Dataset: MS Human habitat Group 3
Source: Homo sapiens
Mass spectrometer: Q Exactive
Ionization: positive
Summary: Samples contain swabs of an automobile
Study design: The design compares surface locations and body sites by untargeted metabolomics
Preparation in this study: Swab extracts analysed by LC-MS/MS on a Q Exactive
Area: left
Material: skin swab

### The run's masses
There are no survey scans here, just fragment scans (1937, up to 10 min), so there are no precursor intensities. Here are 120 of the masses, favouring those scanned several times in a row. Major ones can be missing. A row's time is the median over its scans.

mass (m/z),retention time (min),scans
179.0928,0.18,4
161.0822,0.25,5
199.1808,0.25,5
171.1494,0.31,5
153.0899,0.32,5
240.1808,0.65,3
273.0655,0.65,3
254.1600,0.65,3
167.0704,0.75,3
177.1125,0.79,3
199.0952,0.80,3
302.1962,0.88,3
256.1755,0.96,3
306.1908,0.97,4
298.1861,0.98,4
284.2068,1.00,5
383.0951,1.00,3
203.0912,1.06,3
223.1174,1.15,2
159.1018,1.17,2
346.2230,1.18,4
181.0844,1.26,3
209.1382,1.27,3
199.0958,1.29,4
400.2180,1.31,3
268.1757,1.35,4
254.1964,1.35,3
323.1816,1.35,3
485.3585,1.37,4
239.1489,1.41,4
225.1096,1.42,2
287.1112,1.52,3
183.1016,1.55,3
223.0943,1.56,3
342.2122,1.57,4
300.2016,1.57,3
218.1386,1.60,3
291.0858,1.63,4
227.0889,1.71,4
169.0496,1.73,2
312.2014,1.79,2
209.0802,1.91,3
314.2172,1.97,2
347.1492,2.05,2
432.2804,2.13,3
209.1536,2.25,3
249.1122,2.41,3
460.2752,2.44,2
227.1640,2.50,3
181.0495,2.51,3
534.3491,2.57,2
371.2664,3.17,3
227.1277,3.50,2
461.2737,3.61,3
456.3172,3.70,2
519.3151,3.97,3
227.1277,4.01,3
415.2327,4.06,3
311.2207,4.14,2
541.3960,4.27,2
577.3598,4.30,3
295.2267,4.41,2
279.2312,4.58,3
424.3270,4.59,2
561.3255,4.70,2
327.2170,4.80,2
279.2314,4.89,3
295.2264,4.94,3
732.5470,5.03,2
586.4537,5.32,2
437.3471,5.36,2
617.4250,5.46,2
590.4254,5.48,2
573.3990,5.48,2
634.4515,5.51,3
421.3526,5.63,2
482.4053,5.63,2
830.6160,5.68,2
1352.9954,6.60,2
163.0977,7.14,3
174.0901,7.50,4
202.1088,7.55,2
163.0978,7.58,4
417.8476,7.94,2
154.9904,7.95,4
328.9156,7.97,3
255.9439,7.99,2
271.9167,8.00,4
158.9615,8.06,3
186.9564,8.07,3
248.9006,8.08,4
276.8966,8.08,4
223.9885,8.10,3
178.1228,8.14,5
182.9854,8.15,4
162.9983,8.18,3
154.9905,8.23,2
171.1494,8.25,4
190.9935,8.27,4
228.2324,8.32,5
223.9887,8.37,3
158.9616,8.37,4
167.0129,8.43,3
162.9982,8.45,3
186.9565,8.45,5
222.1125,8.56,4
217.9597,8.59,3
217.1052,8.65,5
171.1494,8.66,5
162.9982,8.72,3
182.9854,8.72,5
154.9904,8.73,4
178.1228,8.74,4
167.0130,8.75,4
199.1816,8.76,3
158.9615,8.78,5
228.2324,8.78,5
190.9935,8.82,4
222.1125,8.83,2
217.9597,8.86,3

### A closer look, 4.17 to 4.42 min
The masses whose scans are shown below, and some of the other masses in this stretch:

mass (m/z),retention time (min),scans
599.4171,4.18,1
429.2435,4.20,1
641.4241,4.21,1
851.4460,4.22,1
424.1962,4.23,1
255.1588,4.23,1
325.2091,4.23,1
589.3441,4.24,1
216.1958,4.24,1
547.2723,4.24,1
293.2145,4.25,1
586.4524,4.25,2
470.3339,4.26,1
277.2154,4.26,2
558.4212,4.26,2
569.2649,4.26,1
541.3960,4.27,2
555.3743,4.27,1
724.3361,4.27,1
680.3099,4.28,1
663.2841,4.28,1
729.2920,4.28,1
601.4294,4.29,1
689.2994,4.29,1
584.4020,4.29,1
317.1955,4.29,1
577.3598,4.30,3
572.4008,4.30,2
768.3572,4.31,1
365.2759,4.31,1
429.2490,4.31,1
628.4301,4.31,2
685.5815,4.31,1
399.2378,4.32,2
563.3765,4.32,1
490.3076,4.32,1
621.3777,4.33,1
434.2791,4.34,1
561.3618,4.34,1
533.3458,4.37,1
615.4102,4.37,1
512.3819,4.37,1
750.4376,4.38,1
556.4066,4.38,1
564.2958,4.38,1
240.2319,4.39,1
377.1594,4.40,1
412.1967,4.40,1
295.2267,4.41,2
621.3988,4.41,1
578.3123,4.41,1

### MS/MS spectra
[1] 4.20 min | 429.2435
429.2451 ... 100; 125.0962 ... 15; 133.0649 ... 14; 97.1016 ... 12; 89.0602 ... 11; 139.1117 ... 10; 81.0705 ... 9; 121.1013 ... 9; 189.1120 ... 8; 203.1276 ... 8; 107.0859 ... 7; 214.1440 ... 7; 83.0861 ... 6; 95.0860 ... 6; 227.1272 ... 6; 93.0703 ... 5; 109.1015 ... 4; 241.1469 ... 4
Low-mass fragments fit 139.1117 C9H15O+, 125.0962 C8H13O+, 121.1013 C9H13+, 109.1015 C8H13+, 107.0859 C8H11+, 97.1016 C7H13+, 95.0860 C7H11+, 93.0703 C7H9+, 89.0602 C4H9O2+, 83.0861 C6H11+, 81.0705 C6H9+. Tentative formulas, best first: C17H37N2O10+, score 0.11.

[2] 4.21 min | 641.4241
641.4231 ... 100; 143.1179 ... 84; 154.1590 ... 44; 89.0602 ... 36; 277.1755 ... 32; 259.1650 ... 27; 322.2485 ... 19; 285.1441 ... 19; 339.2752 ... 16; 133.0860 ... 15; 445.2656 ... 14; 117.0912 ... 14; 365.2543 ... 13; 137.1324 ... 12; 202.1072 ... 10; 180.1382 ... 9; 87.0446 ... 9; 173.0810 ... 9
Low-mass fragments fit 154.1590 C10H20N+, 143.1179 C7H15N2O+, 137.1324 C10H17+, 117.0912 C6H13O2+, 89.0602 C4H9O2+, 87.0446 C4H7O2+.

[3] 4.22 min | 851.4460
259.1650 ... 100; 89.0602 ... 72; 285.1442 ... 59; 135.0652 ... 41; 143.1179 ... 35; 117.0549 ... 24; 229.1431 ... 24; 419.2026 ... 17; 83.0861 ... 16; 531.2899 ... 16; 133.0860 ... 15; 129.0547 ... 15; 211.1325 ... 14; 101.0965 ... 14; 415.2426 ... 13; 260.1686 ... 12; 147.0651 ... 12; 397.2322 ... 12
Low-mass fragments fit 143.1179 C7H15N2O+, 129.0547 C6H9O3+, 117.0549 C5H9O3+, 101.0965 C6H13O+, 89.0602 C4H9O2+, 83.0861 C6H11+.

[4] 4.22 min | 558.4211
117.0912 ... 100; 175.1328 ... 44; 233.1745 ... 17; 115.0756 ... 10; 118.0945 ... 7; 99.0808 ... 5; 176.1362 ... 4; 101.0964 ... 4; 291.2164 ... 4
[M+NH4]+ of C27H56O10; best candidate, uncertain: PPG (9), CC(O)COC(C)COC(C)COC(C)COC(C)COC(C)COC(C)COC(C)COC(C)CO. Class: Organooxygen compounds.
Chance of each structure for C27H56O10 [M+NH4]+:
PPG (9), CC(O)COC(C)COC(C)COC(C)COC(C)COC(C)COC(C)COC(C)COC(C)CO: 0.67
not listed: 0.33
Annotated peaks:
m/z 99.0808 C6H11O+
m/z 101.0964 C6H13O+
m/z 115.0756 C6H11O2+
m/z 117.0912 C6H13O2+
m/z 175.1328 C9H19O3+
m/z 233.1745 C12H25O4+
m/z 291.2164 C15H31O5+

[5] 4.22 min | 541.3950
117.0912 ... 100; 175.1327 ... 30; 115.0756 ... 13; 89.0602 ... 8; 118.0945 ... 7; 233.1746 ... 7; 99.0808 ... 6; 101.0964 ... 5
Appears at about the same time as scan 4, and together they fit one molecule, C27H56O10, as [M+NH4]+ there and [M+H]+ here. [M+H]+ of C27H56O10; best candidate, uncertain: PPG (9), CC(O)COC(C)COC(C)COC(C)COC(C)COC(C)COC(C)COC(C)COC(C)CO. Class: Organooxygen compounds.
Chance of each structure for C27H56O10 [M+H]+:
PPG (9), CC(O)COC(C)COC(C)COC(C)COC(C)COC(C)COC(C)COC(C)COC(C)CO: 0.67
not listed: 0.33
Annotated peaks:
m/z 89.0602 C4H9O2+
m/z 99.0808 C6H11O+
m/z 101.0964 C6H13O+
m/z 115.0756 C6H11O2+
m/z 117.0912 C6H13O2+
m/z 175.1327 C9H19O3+
m/z 233.1746 C12H25O4+

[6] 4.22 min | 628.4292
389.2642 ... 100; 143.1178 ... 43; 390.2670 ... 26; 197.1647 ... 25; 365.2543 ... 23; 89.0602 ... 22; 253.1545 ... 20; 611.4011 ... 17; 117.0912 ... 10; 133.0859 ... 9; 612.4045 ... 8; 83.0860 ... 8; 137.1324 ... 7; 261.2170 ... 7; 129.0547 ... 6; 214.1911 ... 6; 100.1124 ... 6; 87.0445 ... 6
Low-mass fragments fit 143.1178 C7H15N2O+, 137.1324 C10H17+, 129.0547 C6H9O3+, 117.0912 C6H13O2+, 100.1124 C6H14N+, 89.0602 C4H9O2+, 87.0445 C4H7O2+, 83.0860 C6H11+. Tentative formulas, best first: C31H58N5O8+, score 0.29.

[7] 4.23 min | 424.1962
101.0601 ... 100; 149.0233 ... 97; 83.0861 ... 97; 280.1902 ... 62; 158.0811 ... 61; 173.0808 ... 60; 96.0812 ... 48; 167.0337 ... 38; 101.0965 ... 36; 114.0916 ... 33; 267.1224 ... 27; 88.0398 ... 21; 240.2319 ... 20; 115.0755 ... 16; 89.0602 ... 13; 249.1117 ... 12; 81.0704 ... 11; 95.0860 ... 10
Tentative composition C21H30NO8+. This spectrum alone may not be enough to confirm it.
Annotated peaks:
m/z 81.0704 C6H9+
m/z 83.0861 C6H11+
m/z 89.0602 C4H9O2+
m/z 95.0860 C7H11+
m/z 101.0601 C5H9O2+
m/z 101.0965 C6H13O+
m/z 115.0755 C6H11O2+
m/z 149.0233 C8H5O3+
m/z 158.0811 C7H12NO3+
m/z 167.0337 C8H7O4+
m/z 173.0808 C8H13O4+
m/z 249.1117 C14H17O4+
m/z 267.1224 C14H19O5+
m/z 280.1902 C16H26NO3+

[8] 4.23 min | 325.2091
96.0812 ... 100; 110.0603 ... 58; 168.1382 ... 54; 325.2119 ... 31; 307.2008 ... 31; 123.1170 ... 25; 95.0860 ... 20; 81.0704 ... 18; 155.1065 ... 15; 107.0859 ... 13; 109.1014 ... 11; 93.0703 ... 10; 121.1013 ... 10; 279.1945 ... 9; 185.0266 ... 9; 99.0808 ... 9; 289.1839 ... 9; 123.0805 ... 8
Low-mass fragments fit 123.1170 C9H15+, 123.0805 C8H11O+, 121.1013 C9H13+, 110.0603 C6H8NO+, 109.1014 C8H13+, 107.0859 C8H11+, 99.0808 C6H11O+, 96.0812 C6H10N+, 95.0860 C7H11+, 93.0703 C7H9+, 81.0704 C6H9+. Tentative formulas, best first: C15H30N2NaO4+, score 0.09.

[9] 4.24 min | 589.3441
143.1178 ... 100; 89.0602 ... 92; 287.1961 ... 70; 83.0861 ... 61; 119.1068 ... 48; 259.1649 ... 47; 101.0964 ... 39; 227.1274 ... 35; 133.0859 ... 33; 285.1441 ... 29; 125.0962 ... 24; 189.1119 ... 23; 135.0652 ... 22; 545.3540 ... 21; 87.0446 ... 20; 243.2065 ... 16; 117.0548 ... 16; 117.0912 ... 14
Tentative composition C26H53O14+. This spectrum alone may not be enough to confirm it.
Annotated peaks:
m/z 83.0861 C6H11+
m/z 87.0446 C4H7O2+
m/z 89.0602 C4H9O2+
m/z 101.0964 C6H13O+
m/z 117.0548 C5H9O3+
m/z 117.0912 C6H13O2+
m/z 119.1068 C6H15O2+
m/z 125.0962 C8H13O+
m/z 135.0652 C5H11O4+
m/z 189.1119 C9H17O4+
m/z 227.1274 C12H19O4+
m/z 545.3540 C25H53O12+ (CO2 lost)

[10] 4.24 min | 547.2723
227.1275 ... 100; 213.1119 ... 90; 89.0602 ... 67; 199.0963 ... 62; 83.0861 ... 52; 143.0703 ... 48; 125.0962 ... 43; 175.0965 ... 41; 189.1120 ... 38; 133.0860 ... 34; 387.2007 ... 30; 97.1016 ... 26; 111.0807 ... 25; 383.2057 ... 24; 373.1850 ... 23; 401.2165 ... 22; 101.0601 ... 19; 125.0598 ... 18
Mass differences fit C6H10O4 to 401.2165. Low-mass fragments fit 143.0703 C7H11O3+, 125.0962 C8H13O+, 125.0598 C7H9O2+, 111.0807 C7H11O+, 101.0601 C5H9O2+, 97.1016 C7H13+, 89.0602 C4H9O2+, 83.0861 C6H11+. Tentative formulas, best first: C30H43O7S+, score 0.43; C24H44NaO12+, score 0.13.

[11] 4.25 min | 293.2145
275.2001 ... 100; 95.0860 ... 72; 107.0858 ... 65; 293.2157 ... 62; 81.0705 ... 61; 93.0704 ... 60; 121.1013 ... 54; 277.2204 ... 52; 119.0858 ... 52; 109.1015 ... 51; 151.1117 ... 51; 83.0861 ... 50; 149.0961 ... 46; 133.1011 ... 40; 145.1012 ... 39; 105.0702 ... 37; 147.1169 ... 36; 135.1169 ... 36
Low-mass fragments fit 93.0704 C7H9+, 83.0861 C6H11+, 81.0705 C6H9+.

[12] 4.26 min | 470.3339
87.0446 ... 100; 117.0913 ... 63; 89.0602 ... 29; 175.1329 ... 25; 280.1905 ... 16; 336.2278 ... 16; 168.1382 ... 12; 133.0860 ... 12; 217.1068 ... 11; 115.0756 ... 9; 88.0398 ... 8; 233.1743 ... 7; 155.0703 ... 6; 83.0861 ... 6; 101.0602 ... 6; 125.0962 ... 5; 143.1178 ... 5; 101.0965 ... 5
Low-mass fragments fit 155.0703 C8H11O3+, 125.0962 C8H13O+, 117.0913 C6H13O2+, 115.0756 C6H11O2+, 101.0965 C6H13O+, 101.0602 C5H9O2+, 89.0602 C4H9O2+, 88.0398 C3H6NO2+, 87.0446 C4H7O2+, 83.0861 C6H11+.

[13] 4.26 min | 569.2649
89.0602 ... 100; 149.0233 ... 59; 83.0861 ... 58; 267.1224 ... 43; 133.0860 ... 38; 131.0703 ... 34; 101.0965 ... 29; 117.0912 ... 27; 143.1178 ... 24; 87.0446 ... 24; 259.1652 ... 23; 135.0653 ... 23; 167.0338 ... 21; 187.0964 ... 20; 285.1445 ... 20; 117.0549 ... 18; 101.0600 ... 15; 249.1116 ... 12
Low-mass fragments fit 131.0703 C6H11O3+, 117.0912 C6H13O2+, 117.0549 C5H9O3+, 101.0965 C6H13O+, 101.0600 C5H9O2+, 89.0602 C4H9O2+, 87.0446 C4H7O2+, 83.0861 C6H11+.

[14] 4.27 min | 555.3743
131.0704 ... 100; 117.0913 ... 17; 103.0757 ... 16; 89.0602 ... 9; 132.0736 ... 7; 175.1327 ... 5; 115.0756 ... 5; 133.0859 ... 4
Tentative composition C27H55O11+.
Annotated peaks:
m/z 89.0602 C4H9O2+
m/z 103.0757 C5H11O2+
m/z 115.0756 C6H11O2+
m/z 117.0913 C6H13O2+
m/z 131.0704 C6H11O3+
m/z 175.1327 C9H19O3+

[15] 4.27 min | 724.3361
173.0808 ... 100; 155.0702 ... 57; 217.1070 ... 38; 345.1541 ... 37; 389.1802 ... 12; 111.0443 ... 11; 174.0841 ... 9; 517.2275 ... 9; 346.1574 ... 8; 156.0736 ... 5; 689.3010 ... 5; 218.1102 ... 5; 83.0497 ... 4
Ion C32H54NO17+, likely [M+NH4]+ of C32H50O17; structure open.
Annotated peaks:
m/z 83.0497 C5H7O+
m/z 111.0443 C6H7O2+
m/z 155.0702 C8H11O3+
m/z 173.0808 C8H13O4+
m/z 217.1070 C10H17O5+
m/z 345.1541 C16H25O8+
m/z 389.1802 C18H29O9+
m/z 517.2275 C24H37O12+
m/z 689.3010 C32H49O16+ (H2O + NH3 lost)

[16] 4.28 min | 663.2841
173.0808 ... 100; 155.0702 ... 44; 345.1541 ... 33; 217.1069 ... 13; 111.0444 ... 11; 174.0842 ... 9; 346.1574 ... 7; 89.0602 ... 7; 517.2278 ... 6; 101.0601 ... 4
Tentative composition C30H47O16+. This ion alone may not settle the call.
Annotated peaks:
m/z 89.0602 C4H9O2+
m/z 101.0601 C5H9O2+
m/z 111.0444 C6H7O2+
m/z 155.0702 C8H11O3+
m/z 173.0808 C8H13O4+
m/z 217.1069 C10H17O5+
m/z 345.1541 C16H25O8+
m/z 517.2278 C24H37O12+

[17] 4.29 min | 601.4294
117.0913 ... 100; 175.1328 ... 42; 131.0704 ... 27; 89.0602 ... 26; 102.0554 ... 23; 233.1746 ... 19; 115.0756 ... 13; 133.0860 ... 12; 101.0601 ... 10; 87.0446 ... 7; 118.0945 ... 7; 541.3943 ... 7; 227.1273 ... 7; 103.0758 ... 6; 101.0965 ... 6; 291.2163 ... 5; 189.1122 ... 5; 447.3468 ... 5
Low-mass fragments fit 131.0704 C6H11O3+, 117.0913 C6H13O2+, 115.0756 C6H11O2+, 103.0758 C5H11O2+, 102.0554 C4H8NO2+, 101.0965 C6H13O+, 101.0601 C5H9O2+, 89.0602 C4H9O2+, 87.0446 C4H7O2+.

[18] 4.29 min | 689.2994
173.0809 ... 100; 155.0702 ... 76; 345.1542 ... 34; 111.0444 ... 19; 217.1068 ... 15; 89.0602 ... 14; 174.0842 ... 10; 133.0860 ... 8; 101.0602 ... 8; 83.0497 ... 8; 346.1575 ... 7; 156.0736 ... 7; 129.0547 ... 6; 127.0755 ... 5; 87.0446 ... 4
Elutes with scan 15, and together they fit one molecule, C32H50O17, as [M+NH4]+ there and [M+H-H2O]+ here. The ion is then C32H49O16+.
Annotated peaks:
m/z 83.0497 C5H7O+
m/z 87.0446 C4H7O2+
m/z 89.0602 C4H9O2+
m/z 101.0602 C5H9O2+
m/z 111.0444 C6H7O2+
m/z 127.0755 C7H11O2+
m/z 129.0547 C6H9O3+
m/z 155.0702 C8H11O3+
m/z 173.0809 C8H13O4+
m/z 217.1068 C10H17O5+
m/z 345.1542 C16H25O8+

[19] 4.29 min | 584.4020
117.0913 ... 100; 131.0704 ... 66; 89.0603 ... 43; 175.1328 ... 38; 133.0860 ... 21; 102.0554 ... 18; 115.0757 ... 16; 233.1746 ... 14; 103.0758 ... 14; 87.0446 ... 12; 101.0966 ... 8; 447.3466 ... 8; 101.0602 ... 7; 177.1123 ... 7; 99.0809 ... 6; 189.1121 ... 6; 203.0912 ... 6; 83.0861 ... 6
Low-mass fragments fit 131.0704 C6H11O3+, 117.0913 C6H13O2+, 115.0757 C6H11O2+, 103.0758 C5H11O2+, 102.0554 C4H8NO2+, 101.0966 C6H13O+, 101.0602 C5H9O2+, 99.0809 C6H11O+, 89.0603 C4H9O2+, 87.0446 C4H7O2+, 83.0861 C6H11+.

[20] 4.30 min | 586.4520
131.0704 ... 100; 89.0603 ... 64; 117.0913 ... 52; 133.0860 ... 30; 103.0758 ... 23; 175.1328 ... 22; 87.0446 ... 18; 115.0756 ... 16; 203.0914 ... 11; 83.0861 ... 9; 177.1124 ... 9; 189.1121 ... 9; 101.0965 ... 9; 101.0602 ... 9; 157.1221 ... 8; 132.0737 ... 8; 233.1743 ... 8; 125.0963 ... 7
Ion C29H64NO10+, likely [M+NH4]+ of C29H60O10; structure open. A better scan would help confirm this.
Annotated peaks:
m/z 83.0861 C6H11+
m/z 87.0446 C4H7O2+
m/z 89.0603 C4H9O2+
m/z 101.0602 C5H9O2+
m/z 101.0965 C6H13O+
m/z 103.0758 C5H11O2+
m/z 115.0756 C6H11O2+
m/z 117.0913 C6H13O2+
m/z 125.0963 C8H13O+
m/z 131.0704 C6H11O3+
m/z 157.1221 C9H17O2+
m/z 175.1328 C9H19O3+
m/z 189.1121 C9H17O4+
m/z 203.0914 C9H15O5+
m/z 233.1743 C12H25O4+

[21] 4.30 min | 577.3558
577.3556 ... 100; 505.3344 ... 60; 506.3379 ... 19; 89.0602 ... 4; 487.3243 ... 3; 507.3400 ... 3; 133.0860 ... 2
Ion C27H54NaO11+, likely [M+Na]+ of C27H54O11; structure open. This ion alone may not settle the call.
Annotated peaks:
m/z 89.0602 C4H9O2+
m/z 487.3243 C24H48NaO8+ (C3H6O3 lost)
m/z 505.3344 C24H50NaO9+ (C3H4O2 lost)
m/z 577.3556 precursor

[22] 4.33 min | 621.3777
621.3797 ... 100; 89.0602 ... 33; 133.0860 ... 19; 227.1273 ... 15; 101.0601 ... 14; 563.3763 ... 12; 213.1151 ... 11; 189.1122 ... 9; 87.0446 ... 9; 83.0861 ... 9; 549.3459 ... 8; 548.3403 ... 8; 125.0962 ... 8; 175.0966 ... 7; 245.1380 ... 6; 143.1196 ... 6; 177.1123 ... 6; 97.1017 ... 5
Low-mass fragments fit 125.0962 C8H13O+, 101.0601 C5H9O2+, 97.1017 C7H13+, 89.0602 C4H9O2+, 87.0446 C4H7O2+, 83.0861 C6H11+.

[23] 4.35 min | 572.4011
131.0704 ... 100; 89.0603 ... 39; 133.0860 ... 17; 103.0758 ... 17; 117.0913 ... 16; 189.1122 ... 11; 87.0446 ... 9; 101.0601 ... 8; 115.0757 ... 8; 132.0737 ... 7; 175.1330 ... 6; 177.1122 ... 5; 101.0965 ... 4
Ion C27H58NO11+, likely [M+NH4]+ of C27H54O11; structure open.
Annotated peaks:
m/z 87.0446 C4H7O2+
m/z 89.0603 C4H9O2+
m/z 101.0601 C5H9O2+
m/z 101.0965 C6H13O+
m/z 103.0758 C5H11O2+
m/z 115.0757 C6H11O2+
m/z 117.0913 C6H13O2+
m/z 131.0704 C6H11O3+
m/z 175.1330 C9H19O3+
m/z 189.1122 C9H17O4+

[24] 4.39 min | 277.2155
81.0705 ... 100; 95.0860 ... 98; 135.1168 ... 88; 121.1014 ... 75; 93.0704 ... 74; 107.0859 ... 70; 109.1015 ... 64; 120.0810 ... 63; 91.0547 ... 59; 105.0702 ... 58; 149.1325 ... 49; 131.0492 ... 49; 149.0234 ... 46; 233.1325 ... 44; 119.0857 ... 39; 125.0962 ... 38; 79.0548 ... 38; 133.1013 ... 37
Level 3: C18H30O3 | [M+H-H2O]+ | FA 18:3;O or isomer.
Annotated peaks:
m/z 79.0548 C6H7+
m/z 81.0705 C6H9+
m/z 91.0547 C7H7+
m/z 93.0704 C7H9+
m/z 95.0860 C7H11+
m/z 105.0702 C8H9+
m/z 107.0859 C8H11+
m/z 109.1015 C8H13+
m/z 119.0857 C9H11+
m/z 121.1014 C9H13+
m/z 135.1168 C10H15+
m/z 149.1325 C11H17+

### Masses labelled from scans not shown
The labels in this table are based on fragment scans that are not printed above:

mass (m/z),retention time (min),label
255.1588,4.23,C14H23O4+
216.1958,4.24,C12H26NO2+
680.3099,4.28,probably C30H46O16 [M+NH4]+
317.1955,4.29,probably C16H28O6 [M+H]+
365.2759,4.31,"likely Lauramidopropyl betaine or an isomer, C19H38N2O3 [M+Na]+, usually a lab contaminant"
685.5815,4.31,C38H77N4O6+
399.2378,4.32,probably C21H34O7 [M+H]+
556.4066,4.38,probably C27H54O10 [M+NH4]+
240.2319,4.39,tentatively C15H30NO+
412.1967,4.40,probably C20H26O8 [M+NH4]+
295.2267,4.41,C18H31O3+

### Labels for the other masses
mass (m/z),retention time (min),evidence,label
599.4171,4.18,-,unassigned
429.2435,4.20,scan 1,unassigned
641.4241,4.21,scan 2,unassigned
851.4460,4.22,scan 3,unassigned
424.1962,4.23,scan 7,tentatively C21H30NO8+
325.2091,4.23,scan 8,unassigned
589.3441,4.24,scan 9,tentatively C26H53O14+
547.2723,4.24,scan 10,unassigned
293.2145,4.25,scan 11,unassigned
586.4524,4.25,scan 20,probably C29H60O10 [M+NH4]+
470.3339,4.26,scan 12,unassigned
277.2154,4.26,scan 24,"tentatively FA 18:3;O or an isomer, C18H30O3 [M+H-H2O]+"
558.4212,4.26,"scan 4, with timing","probably [M+NH4]+ of the molecule that gives 541.3960 (tentatively PPG (9)), usually a lab contaminant"
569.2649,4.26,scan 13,unassigned
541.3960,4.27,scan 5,"tentatively PPG (9), C27H56O10 [M+H]+, usually a lab contaminant"
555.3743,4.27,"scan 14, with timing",probably [M+H]+ of the molecule that gives 572.4008 (C27H54O11)
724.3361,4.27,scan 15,probably C32H50O17 [M+NH4]+
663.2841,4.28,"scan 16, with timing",probably [M+H]+ of the molecule that gives 680.3099 (C30H46O16)
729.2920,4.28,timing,probably [M+Na]+ of the molecule that gives 724.3361 (C32H50O17)
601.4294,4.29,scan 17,unassigned
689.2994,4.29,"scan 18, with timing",probably [M+H-H2O]+ of the molecule that gives 724.3361 (C32H50O17)
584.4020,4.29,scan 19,unassigned
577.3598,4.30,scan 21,probably C27H54O11 [M+Na]+
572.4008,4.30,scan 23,probably C27H54O11 [M+NH4]+
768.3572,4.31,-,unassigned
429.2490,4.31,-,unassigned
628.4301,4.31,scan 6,unassigned
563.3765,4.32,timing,"probably [M+Na]+ of the molecule that gives 541.3960 (tentatively PPG (9)), usually a lab contaminant"
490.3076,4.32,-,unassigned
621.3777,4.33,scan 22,unassigned
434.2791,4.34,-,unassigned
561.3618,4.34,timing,probably [M+Na]+ of the molecule that gives 556.4066 (C27H54O10)
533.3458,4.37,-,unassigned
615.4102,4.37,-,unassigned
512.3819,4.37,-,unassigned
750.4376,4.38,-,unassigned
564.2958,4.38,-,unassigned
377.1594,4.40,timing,probably [M+H-H2O]+ of the molecule that gives 412.1967 (C20H26O8)
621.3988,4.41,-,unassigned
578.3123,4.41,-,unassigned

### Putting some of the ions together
- At 4.27 min, 3 masses probably come from one molecule, tentatively PPG (9) (C27H56O10), usually a lab contaminant: 541.3960 [M+H]+, 563.3765 [M+Na]+ and 558.4212 [M+NH4]+.
- At 4.27 min, 3 masses probably come from one molecule, C32H50O17: 724.3361 [M+NH4]+, 729.2920 [M+Na]+ and 689.2994 [M+H-H2O]+.
- At 4.28 min, 2 masses probably come from one molecule, C30H46O16: 680.3099 [M+NH4]+ and 663.2841 [M+H]+.
- At 4.30 min, 2 masses probably come from one molecule, C27H54O11: 572.4008 [M+NH4]+ and 555.3743 [M+H]+.
- At 4.38 min, 2 masses probably come from one molecule, C27H54O10: 556.4066 [M+NH4]+ and 561.3618 [M+Na]+.
- At 4.40 min, 2 masses probably come from one molecule, C20H26O8: 412.1967 [M+NH4]+ and 377.1594 [M+H-H2O]+.